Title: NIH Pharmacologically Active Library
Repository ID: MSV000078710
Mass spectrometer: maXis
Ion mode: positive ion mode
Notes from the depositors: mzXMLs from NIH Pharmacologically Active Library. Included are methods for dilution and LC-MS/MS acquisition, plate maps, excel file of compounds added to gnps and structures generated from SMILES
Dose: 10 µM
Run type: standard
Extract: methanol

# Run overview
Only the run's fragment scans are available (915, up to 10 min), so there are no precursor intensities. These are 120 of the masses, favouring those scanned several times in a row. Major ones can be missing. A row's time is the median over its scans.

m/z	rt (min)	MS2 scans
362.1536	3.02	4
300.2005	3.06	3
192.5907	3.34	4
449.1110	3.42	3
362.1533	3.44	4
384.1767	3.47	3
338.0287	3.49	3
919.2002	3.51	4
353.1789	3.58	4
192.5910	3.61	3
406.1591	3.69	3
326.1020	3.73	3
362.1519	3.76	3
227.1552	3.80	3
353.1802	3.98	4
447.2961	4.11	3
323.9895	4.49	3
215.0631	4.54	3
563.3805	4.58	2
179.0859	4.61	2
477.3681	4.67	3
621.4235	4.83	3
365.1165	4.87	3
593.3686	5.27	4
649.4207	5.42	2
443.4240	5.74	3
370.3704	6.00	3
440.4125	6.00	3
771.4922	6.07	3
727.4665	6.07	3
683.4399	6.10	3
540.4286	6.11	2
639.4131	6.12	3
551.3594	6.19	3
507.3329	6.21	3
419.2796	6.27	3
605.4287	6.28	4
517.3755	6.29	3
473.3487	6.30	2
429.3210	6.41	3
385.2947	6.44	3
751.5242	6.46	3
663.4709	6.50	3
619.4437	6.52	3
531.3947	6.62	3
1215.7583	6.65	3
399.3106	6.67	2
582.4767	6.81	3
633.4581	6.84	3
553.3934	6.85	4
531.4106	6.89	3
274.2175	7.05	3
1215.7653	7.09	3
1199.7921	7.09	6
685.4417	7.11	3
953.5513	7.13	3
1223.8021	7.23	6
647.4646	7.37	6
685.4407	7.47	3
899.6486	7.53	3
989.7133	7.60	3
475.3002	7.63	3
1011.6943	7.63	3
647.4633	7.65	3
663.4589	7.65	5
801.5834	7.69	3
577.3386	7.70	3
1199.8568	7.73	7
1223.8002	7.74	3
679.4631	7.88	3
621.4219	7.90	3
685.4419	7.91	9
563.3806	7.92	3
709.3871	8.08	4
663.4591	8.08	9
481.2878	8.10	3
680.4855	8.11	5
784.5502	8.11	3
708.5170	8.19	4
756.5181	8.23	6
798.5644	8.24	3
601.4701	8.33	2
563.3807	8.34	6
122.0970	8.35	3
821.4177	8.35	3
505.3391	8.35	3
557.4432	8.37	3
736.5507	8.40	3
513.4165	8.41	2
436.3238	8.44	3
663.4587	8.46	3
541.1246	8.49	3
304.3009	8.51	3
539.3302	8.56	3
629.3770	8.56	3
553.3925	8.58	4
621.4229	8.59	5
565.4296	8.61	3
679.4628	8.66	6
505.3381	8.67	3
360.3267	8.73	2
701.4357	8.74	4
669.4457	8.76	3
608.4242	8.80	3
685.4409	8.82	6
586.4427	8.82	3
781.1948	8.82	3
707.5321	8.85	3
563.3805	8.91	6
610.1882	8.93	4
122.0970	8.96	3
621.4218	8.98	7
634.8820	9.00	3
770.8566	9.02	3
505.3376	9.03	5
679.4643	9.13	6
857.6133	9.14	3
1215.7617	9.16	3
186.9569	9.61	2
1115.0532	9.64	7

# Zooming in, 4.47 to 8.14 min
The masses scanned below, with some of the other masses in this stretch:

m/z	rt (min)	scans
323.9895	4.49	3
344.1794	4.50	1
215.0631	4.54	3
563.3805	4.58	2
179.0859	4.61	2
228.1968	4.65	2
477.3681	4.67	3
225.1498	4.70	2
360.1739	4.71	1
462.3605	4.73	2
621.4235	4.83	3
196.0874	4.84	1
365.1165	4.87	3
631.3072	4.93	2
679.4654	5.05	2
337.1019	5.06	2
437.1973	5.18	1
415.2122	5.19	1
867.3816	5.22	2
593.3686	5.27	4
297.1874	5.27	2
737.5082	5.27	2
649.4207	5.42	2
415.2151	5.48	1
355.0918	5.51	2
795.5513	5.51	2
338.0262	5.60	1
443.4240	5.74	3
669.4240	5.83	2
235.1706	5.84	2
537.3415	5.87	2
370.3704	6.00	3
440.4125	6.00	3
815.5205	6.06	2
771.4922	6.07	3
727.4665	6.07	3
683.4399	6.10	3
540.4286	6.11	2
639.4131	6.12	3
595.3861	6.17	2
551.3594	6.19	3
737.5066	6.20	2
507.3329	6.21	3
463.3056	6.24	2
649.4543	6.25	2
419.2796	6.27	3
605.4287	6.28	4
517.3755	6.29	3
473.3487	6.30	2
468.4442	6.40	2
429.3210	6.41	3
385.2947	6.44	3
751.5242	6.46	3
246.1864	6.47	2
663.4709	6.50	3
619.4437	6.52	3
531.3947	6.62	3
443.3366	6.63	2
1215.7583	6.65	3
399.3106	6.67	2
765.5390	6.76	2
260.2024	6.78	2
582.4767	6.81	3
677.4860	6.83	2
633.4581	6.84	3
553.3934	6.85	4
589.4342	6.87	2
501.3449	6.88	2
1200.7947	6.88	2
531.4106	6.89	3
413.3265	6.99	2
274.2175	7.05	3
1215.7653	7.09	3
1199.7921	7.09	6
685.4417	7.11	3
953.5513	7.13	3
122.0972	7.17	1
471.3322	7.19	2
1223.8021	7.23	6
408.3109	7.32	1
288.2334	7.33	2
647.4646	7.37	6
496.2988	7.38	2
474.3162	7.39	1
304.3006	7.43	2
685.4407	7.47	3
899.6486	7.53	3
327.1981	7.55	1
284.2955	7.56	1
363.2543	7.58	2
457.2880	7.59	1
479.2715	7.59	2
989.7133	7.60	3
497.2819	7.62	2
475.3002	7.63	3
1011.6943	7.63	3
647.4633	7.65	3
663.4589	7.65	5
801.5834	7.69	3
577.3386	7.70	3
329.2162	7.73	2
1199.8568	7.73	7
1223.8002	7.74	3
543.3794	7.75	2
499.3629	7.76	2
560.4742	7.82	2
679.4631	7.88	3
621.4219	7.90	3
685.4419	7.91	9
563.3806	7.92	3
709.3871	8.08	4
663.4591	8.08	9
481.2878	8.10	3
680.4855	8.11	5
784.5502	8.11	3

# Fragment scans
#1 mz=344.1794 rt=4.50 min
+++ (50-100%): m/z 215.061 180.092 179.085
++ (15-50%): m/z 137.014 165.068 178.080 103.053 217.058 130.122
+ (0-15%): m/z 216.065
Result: Clemastine, CN1CCCC1CCOC(C)(c1ccccc1)c1ccc(Cl)cc1 or a close isomer (C21H26ClNO, [M+H]+). Confidence 0.96. Likely class: Benzene and substituted derivatives.
Chance of each structure for C21H26ClNO [M+H]+:
  Clemastine, CN1CCCC1CCOC(C)(c1ccccc1)c1ccc(Cl)cc1: 0.28
  something else: 0.72

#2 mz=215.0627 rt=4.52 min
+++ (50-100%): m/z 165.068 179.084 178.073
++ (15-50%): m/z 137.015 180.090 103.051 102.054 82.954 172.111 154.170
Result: Tentative composition C14H12Cl+. A better scan would help confirm this. Some main peaks are unassigned, so the spectrum may be mixed.

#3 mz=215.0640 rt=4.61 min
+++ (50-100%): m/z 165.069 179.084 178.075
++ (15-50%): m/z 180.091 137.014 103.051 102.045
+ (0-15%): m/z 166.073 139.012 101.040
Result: Likely formula C14H11Cl ([M+H]+, ion C14H12Cl+). Confidence 0.75.

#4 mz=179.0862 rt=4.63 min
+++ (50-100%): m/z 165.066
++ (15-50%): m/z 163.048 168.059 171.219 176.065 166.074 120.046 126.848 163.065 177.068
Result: Tentative composition C14H11+. Possibly formed in the source. Some main peaks are unassigned, so the spectrum may be mixed.

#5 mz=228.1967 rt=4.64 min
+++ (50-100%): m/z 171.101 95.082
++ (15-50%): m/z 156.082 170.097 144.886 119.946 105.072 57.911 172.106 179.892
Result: Tentative composition C13H26NO2+. A better scan would help confirm this. Some main peaks are unassigned, so the spectrum may be mixed.

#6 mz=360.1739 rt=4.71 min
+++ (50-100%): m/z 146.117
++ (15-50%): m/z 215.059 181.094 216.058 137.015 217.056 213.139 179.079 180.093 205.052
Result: Likely formula C21H26ClNO2 ([M+H]+, ion C21H27ClNO2+). Some main peaks are unassigned, so the spectrum may be mixed.

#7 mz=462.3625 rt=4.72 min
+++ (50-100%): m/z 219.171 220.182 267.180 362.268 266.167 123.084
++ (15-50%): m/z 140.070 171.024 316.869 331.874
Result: Tentative composition C28H48NO4+. A better scan would help confirm this. Some main peaks are unassigned, so the spectrum may be mixed.

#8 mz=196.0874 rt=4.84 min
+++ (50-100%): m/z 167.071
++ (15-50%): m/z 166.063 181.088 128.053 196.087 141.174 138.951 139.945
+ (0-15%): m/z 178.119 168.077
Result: Likely formula C12H9N3 ([M+H]+, ion C12H10N3+). Some main peaks are unassigned, so the spectrum may be mixed.

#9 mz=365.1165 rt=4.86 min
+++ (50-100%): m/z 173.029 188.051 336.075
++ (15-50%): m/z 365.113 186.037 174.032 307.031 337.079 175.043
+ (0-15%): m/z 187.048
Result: Likely formula C21H21N2S2 ([M]+, ion C21H21N2S2+). Confidence 0.81. Likely class: Benzothiazoles.
Chance of each structure for C21H21N2S2 [M]+:
  alazanine, CCN1C(=CC=Cc2sc3ccccc3[n+]2CC)Sc2ccccc21: 0.23
  something else: 0.77

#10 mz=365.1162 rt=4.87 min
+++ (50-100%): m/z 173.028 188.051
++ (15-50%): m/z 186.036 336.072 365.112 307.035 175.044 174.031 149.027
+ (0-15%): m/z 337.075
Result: Likely formula C21H21N2S2 ([M]+, ion C21H21N2S2+). Confidence 0.82. Likely class: Benzothiazoles.
Chance of each structure for C21H21N2S2 [M]+:
  alazanine, CCN1C(=CC=Cc2sc3ccccc3[n+]2CC)Sc2ccccc21: 0.24
  something else: 0.76

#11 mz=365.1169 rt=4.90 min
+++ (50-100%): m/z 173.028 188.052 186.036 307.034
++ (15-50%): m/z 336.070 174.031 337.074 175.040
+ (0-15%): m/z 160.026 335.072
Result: Likely formula C21H21N2S2 ([M]+, ion C21H21N2S2+). Confidence 0.80. Likely class: Benzothiazoles.
Chance of each structure for C21H21N2S2 [M]+:
  alazanine, CCN1C(=CC=Cc2sc3ccccc3[n+]2CC)Sc2ccccc21: 0.23
  something else: 0.77

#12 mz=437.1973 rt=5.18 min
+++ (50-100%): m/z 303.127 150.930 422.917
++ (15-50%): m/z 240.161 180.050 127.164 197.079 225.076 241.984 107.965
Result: Tentative composition C24H30NaO6+. Another ion of the same compound would help confirm this.

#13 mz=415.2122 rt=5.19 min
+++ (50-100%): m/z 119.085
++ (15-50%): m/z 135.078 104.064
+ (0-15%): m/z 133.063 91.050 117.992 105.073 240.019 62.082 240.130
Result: [M+Na]+ of C22H32O6; a weak lead is CC(=O)OCC(=CC(=O)O)CCC1C(C=O)=CC(O)C2C(C)(C)CCCC12C or something close to it. Confidence 0.58.
Chance of each structure for C22H32O6 [M+Na]+:
  CC(=O)OCC(=CC(=O)O)CCC1C(C=O)=CC(O)C2C(C)(C)CCCC12C: 0.43
  something else: 0.57

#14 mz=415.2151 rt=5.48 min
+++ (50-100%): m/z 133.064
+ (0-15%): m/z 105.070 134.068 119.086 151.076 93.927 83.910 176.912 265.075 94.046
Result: Tentative composition C24H31O6+. A better scan would help confirm this. Confidence 0.84.

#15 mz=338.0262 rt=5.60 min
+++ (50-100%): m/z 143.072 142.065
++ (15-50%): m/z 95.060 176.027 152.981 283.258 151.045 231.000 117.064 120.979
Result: [M+H]+ of C13H11N3O4S2; best candidate, uncertain: tenoxicam, CN1C(C(=O)Nc2ccccn2)=C(O)c2sccc2S1(=O)=O. Some main peaks are unassigned, so the spectrum may be mixed.

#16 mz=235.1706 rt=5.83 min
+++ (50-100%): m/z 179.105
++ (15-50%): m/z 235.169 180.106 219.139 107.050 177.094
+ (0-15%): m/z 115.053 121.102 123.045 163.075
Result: Tentative composition C15H23O2+. Confidence 0.84.

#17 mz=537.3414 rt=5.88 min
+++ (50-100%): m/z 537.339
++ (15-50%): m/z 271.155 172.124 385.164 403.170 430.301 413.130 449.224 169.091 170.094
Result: Tentative composition C28H50NaO8+. A better scan would help confirm this.

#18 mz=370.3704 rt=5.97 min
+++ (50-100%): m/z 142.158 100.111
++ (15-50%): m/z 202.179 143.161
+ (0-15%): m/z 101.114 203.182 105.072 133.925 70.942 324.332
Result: Tentative composition C23H48NO2+. A better scan would help confirm this. Confidence 0.71.

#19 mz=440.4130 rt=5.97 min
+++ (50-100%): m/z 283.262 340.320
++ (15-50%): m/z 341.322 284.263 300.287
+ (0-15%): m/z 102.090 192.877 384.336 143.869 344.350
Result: Likely formula C27H53NO3 ([M+H]+, ion C27H54NO3+). Confidence 0.92. Likely class: Fatty Acyls.
Chance of each structure for C27H53NO3 [M+H]+:
  CCCCCCCCCCCCCCCC(=O)OCCN1C(C)(C)CC(O)CC1(C)C (in silico): 0.21
  something else: 0.79

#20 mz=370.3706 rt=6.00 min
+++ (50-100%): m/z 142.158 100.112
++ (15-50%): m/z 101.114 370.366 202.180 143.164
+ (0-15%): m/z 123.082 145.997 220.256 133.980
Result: Tentative composition C23H48NO2+. A better scan would help confirm this. Confidence 0.78.

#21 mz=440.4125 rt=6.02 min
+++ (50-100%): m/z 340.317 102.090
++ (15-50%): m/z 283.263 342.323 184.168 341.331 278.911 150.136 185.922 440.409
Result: The ion is C27H54NO3+. A better scan would help confirm this. Some main peaks are unassigned, so the spectrum may be mixed.

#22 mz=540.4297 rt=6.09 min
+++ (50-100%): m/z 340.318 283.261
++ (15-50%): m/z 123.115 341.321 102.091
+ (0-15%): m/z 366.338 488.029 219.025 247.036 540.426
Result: Tentative composition C31H58NO6+. A better scan would help confirm this. Confidence 0.79.

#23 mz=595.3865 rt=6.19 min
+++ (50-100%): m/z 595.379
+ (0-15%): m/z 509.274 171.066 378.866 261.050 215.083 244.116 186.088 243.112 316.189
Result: Tentative composition C33H55O9+. A better scan would help confirm this.

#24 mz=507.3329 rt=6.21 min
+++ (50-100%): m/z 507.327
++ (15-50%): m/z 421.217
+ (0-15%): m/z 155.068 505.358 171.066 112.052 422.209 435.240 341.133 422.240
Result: Likely CCCCCCCC(=O)OC1CCC2(C)OC2C(O)C2=C(C)C(=O)OC2(OC)CC(C)=CCCC1C or a close isomer (C29H46O7, [M+H]+).

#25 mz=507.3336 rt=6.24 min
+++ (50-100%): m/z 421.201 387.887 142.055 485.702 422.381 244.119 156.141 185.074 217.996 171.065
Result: Tentative composition C29H47O7+. A better scan would help confirm this.

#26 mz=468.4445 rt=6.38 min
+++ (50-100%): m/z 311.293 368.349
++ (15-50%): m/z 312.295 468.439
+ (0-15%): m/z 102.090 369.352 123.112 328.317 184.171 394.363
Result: [M+H]+ of C29H57NO3; a weak lead is CCCCCCCCCCCCCCCCCC(=O)OCCN1C(C)(C)CC(O)CC1(C)C or something close to it. Confidence 0.63.

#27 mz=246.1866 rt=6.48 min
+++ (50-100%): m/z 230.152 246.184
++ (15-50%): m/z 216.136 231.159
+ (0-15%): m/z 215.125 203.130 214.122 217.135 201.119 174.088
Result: Tentative composition C16H24NO+. A better scan would help confirm this. Confidence 0.59.

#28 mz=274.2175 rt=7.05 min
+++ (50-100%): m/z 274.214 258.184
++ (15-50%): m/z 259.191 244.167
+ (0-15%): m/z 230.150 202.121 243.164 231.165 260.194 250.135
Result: Likely formula C18H27NO ([M+H]+, ion C18H28NO+). Confidence 0.85.
Chance of each structure for C18H27NO [M+H]+:
  5,7-ditert-butyl-2-propan-2-yl-1,3-benzoxazole, CC(C)c1nc2cc(C(C)(C)C)cc(C(C)(C)C)c2o1: 0.28
  CC(C)(C)c1cc(C2=NCCC2)cc(C(C)(C)C)c1O (in silico): 0.13
  4,7-ditert-butyl-5-propan-2-ylfuro[2,3-c]pyridine, CC(C)c1nc(C(C)(C)C)c2occc2c1C(C)(C)C: 0.03
  something else: 0.56

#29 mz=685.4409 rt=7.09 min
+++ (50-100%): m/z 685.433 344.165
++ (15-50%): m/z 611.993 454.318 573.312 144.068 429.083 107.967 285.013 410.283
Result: Tentative composition C42H63NaO4P+. Another ion of the same compound would help confirm this.

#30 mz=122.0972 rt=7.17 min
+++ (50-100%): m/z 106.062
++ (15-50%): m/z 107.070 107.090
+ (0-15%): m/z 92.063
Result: Tentative composition C8H12N+. A better scan would help confirm this. Some main peaks are unassigned, so the spectrum may be mixed.

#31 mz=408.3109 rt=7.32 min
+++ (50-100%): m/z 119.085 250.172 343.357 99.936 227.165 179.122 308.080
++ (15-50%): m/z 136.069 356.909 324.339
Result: Tentative composition C24H42NO4+. Some main peaks are unassigned, so the spectrum may be mixed.

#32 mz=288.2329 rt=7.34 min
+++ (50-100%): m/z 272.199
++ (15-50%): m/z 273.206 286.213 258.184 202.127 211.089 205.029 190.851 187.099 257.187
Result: Tentative composition C19H30NO+. Some main peaks are unassigned, so the spectrum may be mixed.

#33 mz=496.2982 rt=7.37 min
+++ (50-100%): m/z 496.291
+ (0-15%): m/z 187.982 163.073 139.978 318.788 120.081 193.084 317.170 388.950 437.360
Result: Tentative composition C28H44NNaO3P+. Another ion of the same compound would help confirm this.

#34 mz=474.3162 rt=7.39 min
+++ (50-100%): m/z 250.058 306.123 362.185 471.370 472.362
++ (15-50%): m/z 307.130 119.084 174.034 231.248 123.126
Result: Tentative composition C28H45NO3P+. A better scan would help confirm this. Some main peaks are unassigned, so the spectrum may be mixed.

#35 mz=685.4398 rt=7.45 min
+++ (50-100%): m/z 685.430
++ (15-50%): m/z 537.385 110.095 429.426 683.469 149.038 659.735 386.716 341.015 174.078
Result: Tentative composition C42H63NaO4P+. Another ion of the same compound would help confirm this.

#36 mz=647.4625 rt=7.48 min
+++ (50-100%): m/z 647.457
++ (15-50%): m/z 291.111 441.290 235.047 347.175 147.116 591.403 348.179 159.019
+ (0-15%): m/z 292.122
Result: The ion is C42H64O3P+. A better scan would help confirm this.

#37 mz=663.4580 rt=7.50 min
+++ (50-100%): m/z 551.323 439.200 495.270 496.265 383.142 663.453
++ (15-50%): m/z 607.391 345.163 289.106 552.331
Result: [M+H]+ of C42H63O4P; a weak lead is Tris(2,4-di-tert-butylphenyl)phosphate, CC(C)(C)c1ccc(OP(=O)(Oc2ccc(C(C)(C)C)cc2C(C)(C)C)Oc2ccc(C(C)(C)C)cc2C(C)(C)C)c(C(C)(C)C)c1 or something close to it. Confidence 0.58.
Chance of each structure for C42H63O4P [M+H]+:
  Tris(2,4-di-tert-butylphenyl)phosphate, CC(C)(C)c1ccc(OP(=O)(Oc2ccc(C(C)(C)C)cc2C(C)(C)C)Oc2ccc(C(C)(C)C)cc2C(C)(C)C)c(C(C)(C)C)c1: 0.49
  tris(2,6-ditert-butylphenyl) phosphate, CC(C)(C)c1cccc(C(C)(C)C)c1OP(=O)(Oc1c(C(C)(C)C)cccc1C(C)(C)C)Oc1c(C(C)(C)C)cccc1C(C)(C)C: 0.06
  something else: 0.45

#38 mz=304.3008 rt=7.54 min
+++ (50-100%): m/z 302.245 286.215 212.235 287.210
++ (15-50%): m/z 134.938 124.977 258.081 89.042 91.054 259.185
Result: Tentative composition C21H38N+. A better scan would help confirm this. Some main peaks are unassigned, so the spectrum may be mixed.

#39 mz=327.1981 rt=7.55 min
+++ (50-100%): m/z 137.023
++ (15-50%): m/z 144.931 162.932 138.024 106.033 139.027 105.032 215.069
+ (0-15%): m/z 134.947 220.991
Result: [M+H]+ of C21H26O3; a weak lead is Octabenzone, CCCCCCCCOc1ccc(C(=O)c2ccccc2)c(O)c1 or something close to it. Some main peaks are unassigned, so the spectrum may be mixed.

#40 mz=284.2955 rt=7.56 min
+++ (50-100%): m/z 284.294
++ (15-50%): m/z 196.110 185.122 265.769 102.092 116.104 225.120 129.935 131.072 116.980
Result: Tentative composition C18H38NO+. A better scan would help confirm this. Some main peaks are unassigned, so the spectrum may be mixed.

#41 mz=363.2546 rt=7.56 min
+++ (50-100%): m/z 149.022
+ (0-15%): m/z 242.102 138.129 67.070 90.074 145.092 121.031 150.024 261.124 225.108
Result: [M+H]+ of C22H34O4; a weak lead is Diheptyl phthalate, CCCCCCCOC(=O)c1ccccc1C(=O)OCCCCCCC or something close to it. A better scan would help confirm this. Confidence 0.69.

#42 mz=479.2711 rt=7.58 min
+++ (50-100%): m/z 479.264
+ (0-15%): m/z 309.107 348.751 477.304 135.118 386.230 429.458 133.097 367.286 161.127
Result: Tentative composition C28H41NaO3P+. Another ion of the same compound would help confirm this.

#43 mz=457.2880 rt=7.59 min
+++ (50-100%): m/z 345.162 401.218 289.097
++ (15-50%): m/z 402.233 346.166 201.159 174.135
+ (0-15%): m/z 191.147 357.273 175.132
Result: Tentative composition C28H42O3P+. Another ion of the same compound would help confirm this. Some main peaks are unassigned, so the spectrum may be mixed.

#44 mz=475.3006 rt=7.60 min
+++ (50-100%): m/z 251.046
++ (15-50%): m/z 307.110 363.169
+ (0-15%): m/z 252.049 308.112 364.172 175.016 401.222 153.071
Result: [M+H]+ of C28H43O4P; best candidate, uncertain: bis(2,4-ditert-butylphenyl) hydrogen phosphate, CC(C)(C)c1ccc(OP(=O)(O)Oc2ccc(C(C)(C)C)cc2C(C)(C)C)c(C(C)(C)C)c1. Confidence 0.66. Likely class: Organic phosphoric acids and derivatives.
Chance of each structure for C28H43O4P [M+H]+:
  bis(2,4-ditert-butylphenyl) hydrogen phosphate, CC(C)(C)c1ccc(OP(=O)(O)Oc2ccc(C(C)(C)C)cc2C(C)(C)C)c(C(C)(C)C)c1: 0.66
  something else: 0.34

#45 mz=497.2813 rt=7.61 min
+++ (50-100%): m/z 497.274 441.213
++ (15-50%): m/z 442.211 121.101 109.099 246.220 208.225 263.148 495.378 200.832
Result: Appears at about the same time as scan 44, and together they fit one molecule, C28H43O4P, as [M+H]+ there and [M+Na]+ here. That would make the ion C28H43NaO4P+.

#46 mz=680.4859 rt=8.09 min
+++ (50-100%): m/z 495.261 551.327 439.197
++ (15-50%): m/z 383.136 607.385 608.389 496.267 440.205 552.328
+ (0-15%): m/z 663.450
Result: The ion is C42H67NO4P+. Confidence 0.94. Likely class: Organic phosphoric acids and derivatives.

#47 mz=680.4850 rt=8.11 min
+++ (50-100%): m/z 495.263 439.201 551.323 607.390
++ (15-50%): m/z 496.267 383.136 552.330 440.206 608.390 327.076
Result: The ion is C42H67NO4P+. Confidence 0.94. Likely class: Organic phosphoric acids and derivatives.

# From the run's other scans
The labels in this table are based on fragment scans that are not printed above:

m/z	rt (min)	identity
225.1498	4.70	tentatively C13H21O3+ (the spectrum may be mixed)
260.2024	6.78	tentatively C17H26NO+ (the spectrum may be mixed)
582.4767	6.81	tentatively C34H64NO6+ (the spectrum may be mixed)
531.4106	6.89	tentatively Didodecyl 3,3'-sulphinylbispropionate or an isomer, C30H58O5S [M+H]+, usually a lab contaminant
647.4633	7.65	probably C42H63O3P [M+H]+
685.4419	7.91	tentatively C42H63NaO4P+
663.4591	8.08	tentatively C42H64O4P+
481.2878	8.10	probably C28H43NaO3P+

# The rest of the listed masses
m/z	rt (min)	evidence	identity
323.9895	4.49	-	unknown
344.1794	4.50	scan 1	Clemastine or an isomer, C21H26ClNO [M+H]+
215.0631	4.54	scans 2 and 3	probably C14H11Cl [M+H]+
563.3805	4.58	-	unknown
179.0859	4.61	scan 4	tentatively C14H11+ (the spectrum may be mixed)
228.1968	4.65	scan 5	tentatively C13H26NO2+ (the spectrum may be mixed)
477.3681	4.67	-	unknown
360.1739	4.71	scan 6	probably C21H26ClNO2 [M+H]+ (the spectrum may be mixed)
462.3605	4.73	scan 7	tentatively C28H48NO4+ (the spectrum may be mixed)
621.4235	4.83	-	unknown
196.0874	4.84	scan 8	probably C12H9N3 [M+H]+ (the spectrum may be mixed)
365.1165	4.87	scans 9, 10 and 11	probably C21H21N2S2 [M]+
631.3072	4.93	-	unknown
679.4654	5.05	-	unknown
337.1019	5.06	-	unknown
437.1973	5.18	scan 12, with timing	tentatively C24H30NaO6+, though it may just be [M+2Na-H]+ of the molecule that gives 415.2122 (C22H32O6)
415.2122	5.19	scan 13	tentatively CC(=O)OCC(=CC(=O)O)CCC1C(C=O)=CC(O)C2C(C)(C)CCCC12C or an isomer, C22H32O6 [M+Na]+
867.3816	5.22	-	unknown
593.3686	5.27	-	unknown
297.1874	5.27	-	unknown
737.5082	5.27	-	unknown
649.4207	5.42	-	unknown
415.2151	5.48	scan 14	tentatively C24H31O6+
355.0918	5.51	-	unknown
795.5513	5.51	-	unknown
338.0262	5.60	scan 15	tentatively tenoxicam, C13H11N3O4S2 [M+H]+ (the spectrum may be mixed)
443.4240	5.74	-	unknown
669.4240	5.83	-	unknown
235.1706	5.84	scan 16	tentatively C15H23O2+
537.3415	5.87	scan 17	tentatively C28H50NaO8+
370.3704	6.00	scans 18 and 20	tentatively C23H48NO2+
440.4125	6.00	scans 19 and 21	probably C27H53NO3 [M+H]+
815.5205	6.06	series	likely an ethoxylated polymer, in a series 44.026 Da apart in neutral mass
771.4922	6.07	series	likely an ethoxylated polymer, in a series 44.026 Da apart in neutral mass
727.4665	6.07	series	likely an ethoxylated polymer, in a series 44.026 Da apart in neutral mass
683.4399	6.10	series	likely an ethoxylated polymer, in a series 44.026 Da apart in neutral mass
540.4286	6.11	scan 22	tentatively C31H58NO6+
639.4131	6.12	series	likely an ethoxylated polymer, in a series 44.026 Da apart in neutral mass
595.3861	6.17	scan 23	tentatively C33H55O9+, in a PEG-type series, so probably a contaminant
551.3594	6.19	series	likely an ethoxylated polymer, in a series 44.026 Da apart in neutral mass
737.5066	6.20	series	likely an ethoxylated polymer, in a series 44.026 Da apart in neutral mass
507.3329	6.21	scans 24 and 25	likely CCCCCCCC(=O)OC1CCC2(C)OC2C(O)C2=C(C)C(=O)OC2(OC)CC(C)=CCCC1C or an isomer, C29H46O7 [M+H]+, though it lies in a PEG-type series
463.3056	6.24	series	likely an ethoxylated polymer, in a series 44.026 Da apart in neutral mass
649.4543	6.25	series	likely an ethoxylated polymer, in a series 44.026 Da apart in neutral mass
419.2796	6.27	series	likely an ethoxylated polymer, in a series 44.026 Da apart in neutral mass
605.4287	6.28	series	likely an ethoxylated polymer, in a series 44.026 Da apart in neutral mass
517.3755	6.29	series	likely an ethoxylated polymer, in a series 44.026 Da apart in neutral mass
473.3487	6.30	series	likely an ethoxylated polymer, in a series 44.026 Da apart in neutral mass
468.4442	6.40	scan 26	tentatively CCCCCCCCCCCCCCCCCC(=O)OCCN1C(C)(C)CC(O)CC1(C)C or an isomer, C29H57NO3 [M+H]+, usually a lab contaminant
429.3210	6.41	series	likely an ethoxylated polymer, in a series 44.026 Da apart in neutral mass
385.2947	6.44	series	likely an ethoxylated polymer, in a series 44.026 Da apart in neutral mass
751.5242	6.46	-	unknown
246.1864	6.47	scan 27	tentatively C16H24NO+
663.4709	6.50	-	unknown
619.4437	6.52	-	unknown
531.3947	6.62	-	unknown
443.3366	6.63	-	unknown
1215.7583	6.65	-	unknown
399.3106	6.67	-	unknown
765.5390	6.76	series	likely an ethoxylated polymer, in a series 44.026 Da apart in neutral mass
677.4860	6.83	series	likely an ethoxylated polymer, in a series 44.026 Da apart in neutral mass
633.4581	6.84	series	likely an ethoxylated polymer, in a series 44.026 Da apart in neutral mass
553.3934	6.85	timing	probably [M+Na]+ of the molecule that gives 531.4106 (tentatively Didodecyl 3,3'-sulphinylbispropionate or an isomer), usually a lab contaminant
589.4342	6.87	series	likely an ethoxylated polymer, in a series 44.026 Da apart in neutral mass
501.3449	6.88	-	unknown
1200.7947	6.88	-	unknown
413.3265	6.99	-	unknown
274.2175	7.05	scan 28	probably C18H27NO [M+H]+
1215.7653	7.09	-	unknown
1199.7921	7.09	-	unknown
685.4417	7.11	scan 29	tentatively C42H63NaO4P+
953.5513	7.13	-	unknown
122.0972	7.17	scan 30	tentatively C8H12N+ (the spectrum may be mixed)
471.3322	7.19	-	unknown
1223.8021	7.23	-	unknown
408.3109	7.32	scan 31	tentatively C24H42NO4+ (the spectrum may be mixed)
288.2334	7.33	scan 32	tentatively C19H30NO+ (the spectrum may be mixed)
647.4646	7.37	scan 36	probably C42H64O3P+
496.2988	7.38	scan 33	tentatively C28H44NNaO3P+
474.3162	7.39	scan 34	tentatively C28H45NO3P+ (the spectrum may be mixed)
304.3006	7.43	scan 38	tentatively C21H38N+ (the spectrum may be mixed)
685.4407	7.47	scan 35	tentatively C42H63NaO4P+
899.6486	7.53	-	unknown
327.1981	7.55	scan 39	tentatively Octabenzone or an isomer, C21H26O3 [M+H]+ (the spectrum may be mixed), usually a lab contaminant
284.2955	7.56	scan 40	tentatively C18H38NO+ (the spectrum may be mixed)
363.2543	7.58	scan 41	tentatively Diheptyl phthalate or an isomer, C22H34O4 [M+H]+, usually a lab contaminant
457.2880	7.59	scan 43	tentatively C28H42O3P+ (the spectrum may be mixed)
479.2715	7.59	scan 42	tentatively C28H41NaO3P+
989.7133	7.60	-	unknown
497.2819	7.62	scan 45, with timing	probably [M+Na]+ of the molecule that gives 475.3002 (C28H43O4P), usually a lab contaminant
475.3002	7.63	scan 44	tentatively bis(2,4-ditert-butylphenyl) hydrogen phosphate, C28H43O4P [M+H]+, usually a lab contaminant
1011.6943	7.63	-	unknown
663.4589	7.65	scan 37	tentatively Tris(2,4-di-tert-butylphenyl)phosphate or an isomer, C42H63O4P [M+H]+, usually a lab contaminant
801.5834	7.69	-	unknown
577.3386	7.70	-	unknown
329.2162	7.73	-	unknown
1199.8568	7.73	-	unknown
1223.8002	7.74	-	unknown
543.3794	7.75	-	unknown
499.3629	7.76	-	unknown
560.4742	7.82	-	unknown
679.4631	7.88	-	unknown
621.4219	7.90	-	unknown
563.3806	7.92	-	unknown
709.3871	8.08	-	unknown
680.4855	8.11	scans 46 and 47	C42H67NO4P+
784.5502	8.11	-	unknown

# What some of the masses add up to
- At 6.89 min, 2 masses probably come from one molecule, tentatively Didodecyl 3,3'-sulphinylbispropionate or an isomer (C30H58O5S), usually a lab contaminant: 531.4106 [M+H]+ and 553.3934 [M+Na]+.
- At 7.63 min, 2 masses probably come from one molecule, tentatively bis(2,4-ditert-butylphenyl) hydrogen phosphate (C28H43O4P), usually a lab contaminant: 475.3002 [M+H]+ and 497.2819 [M+Na]+.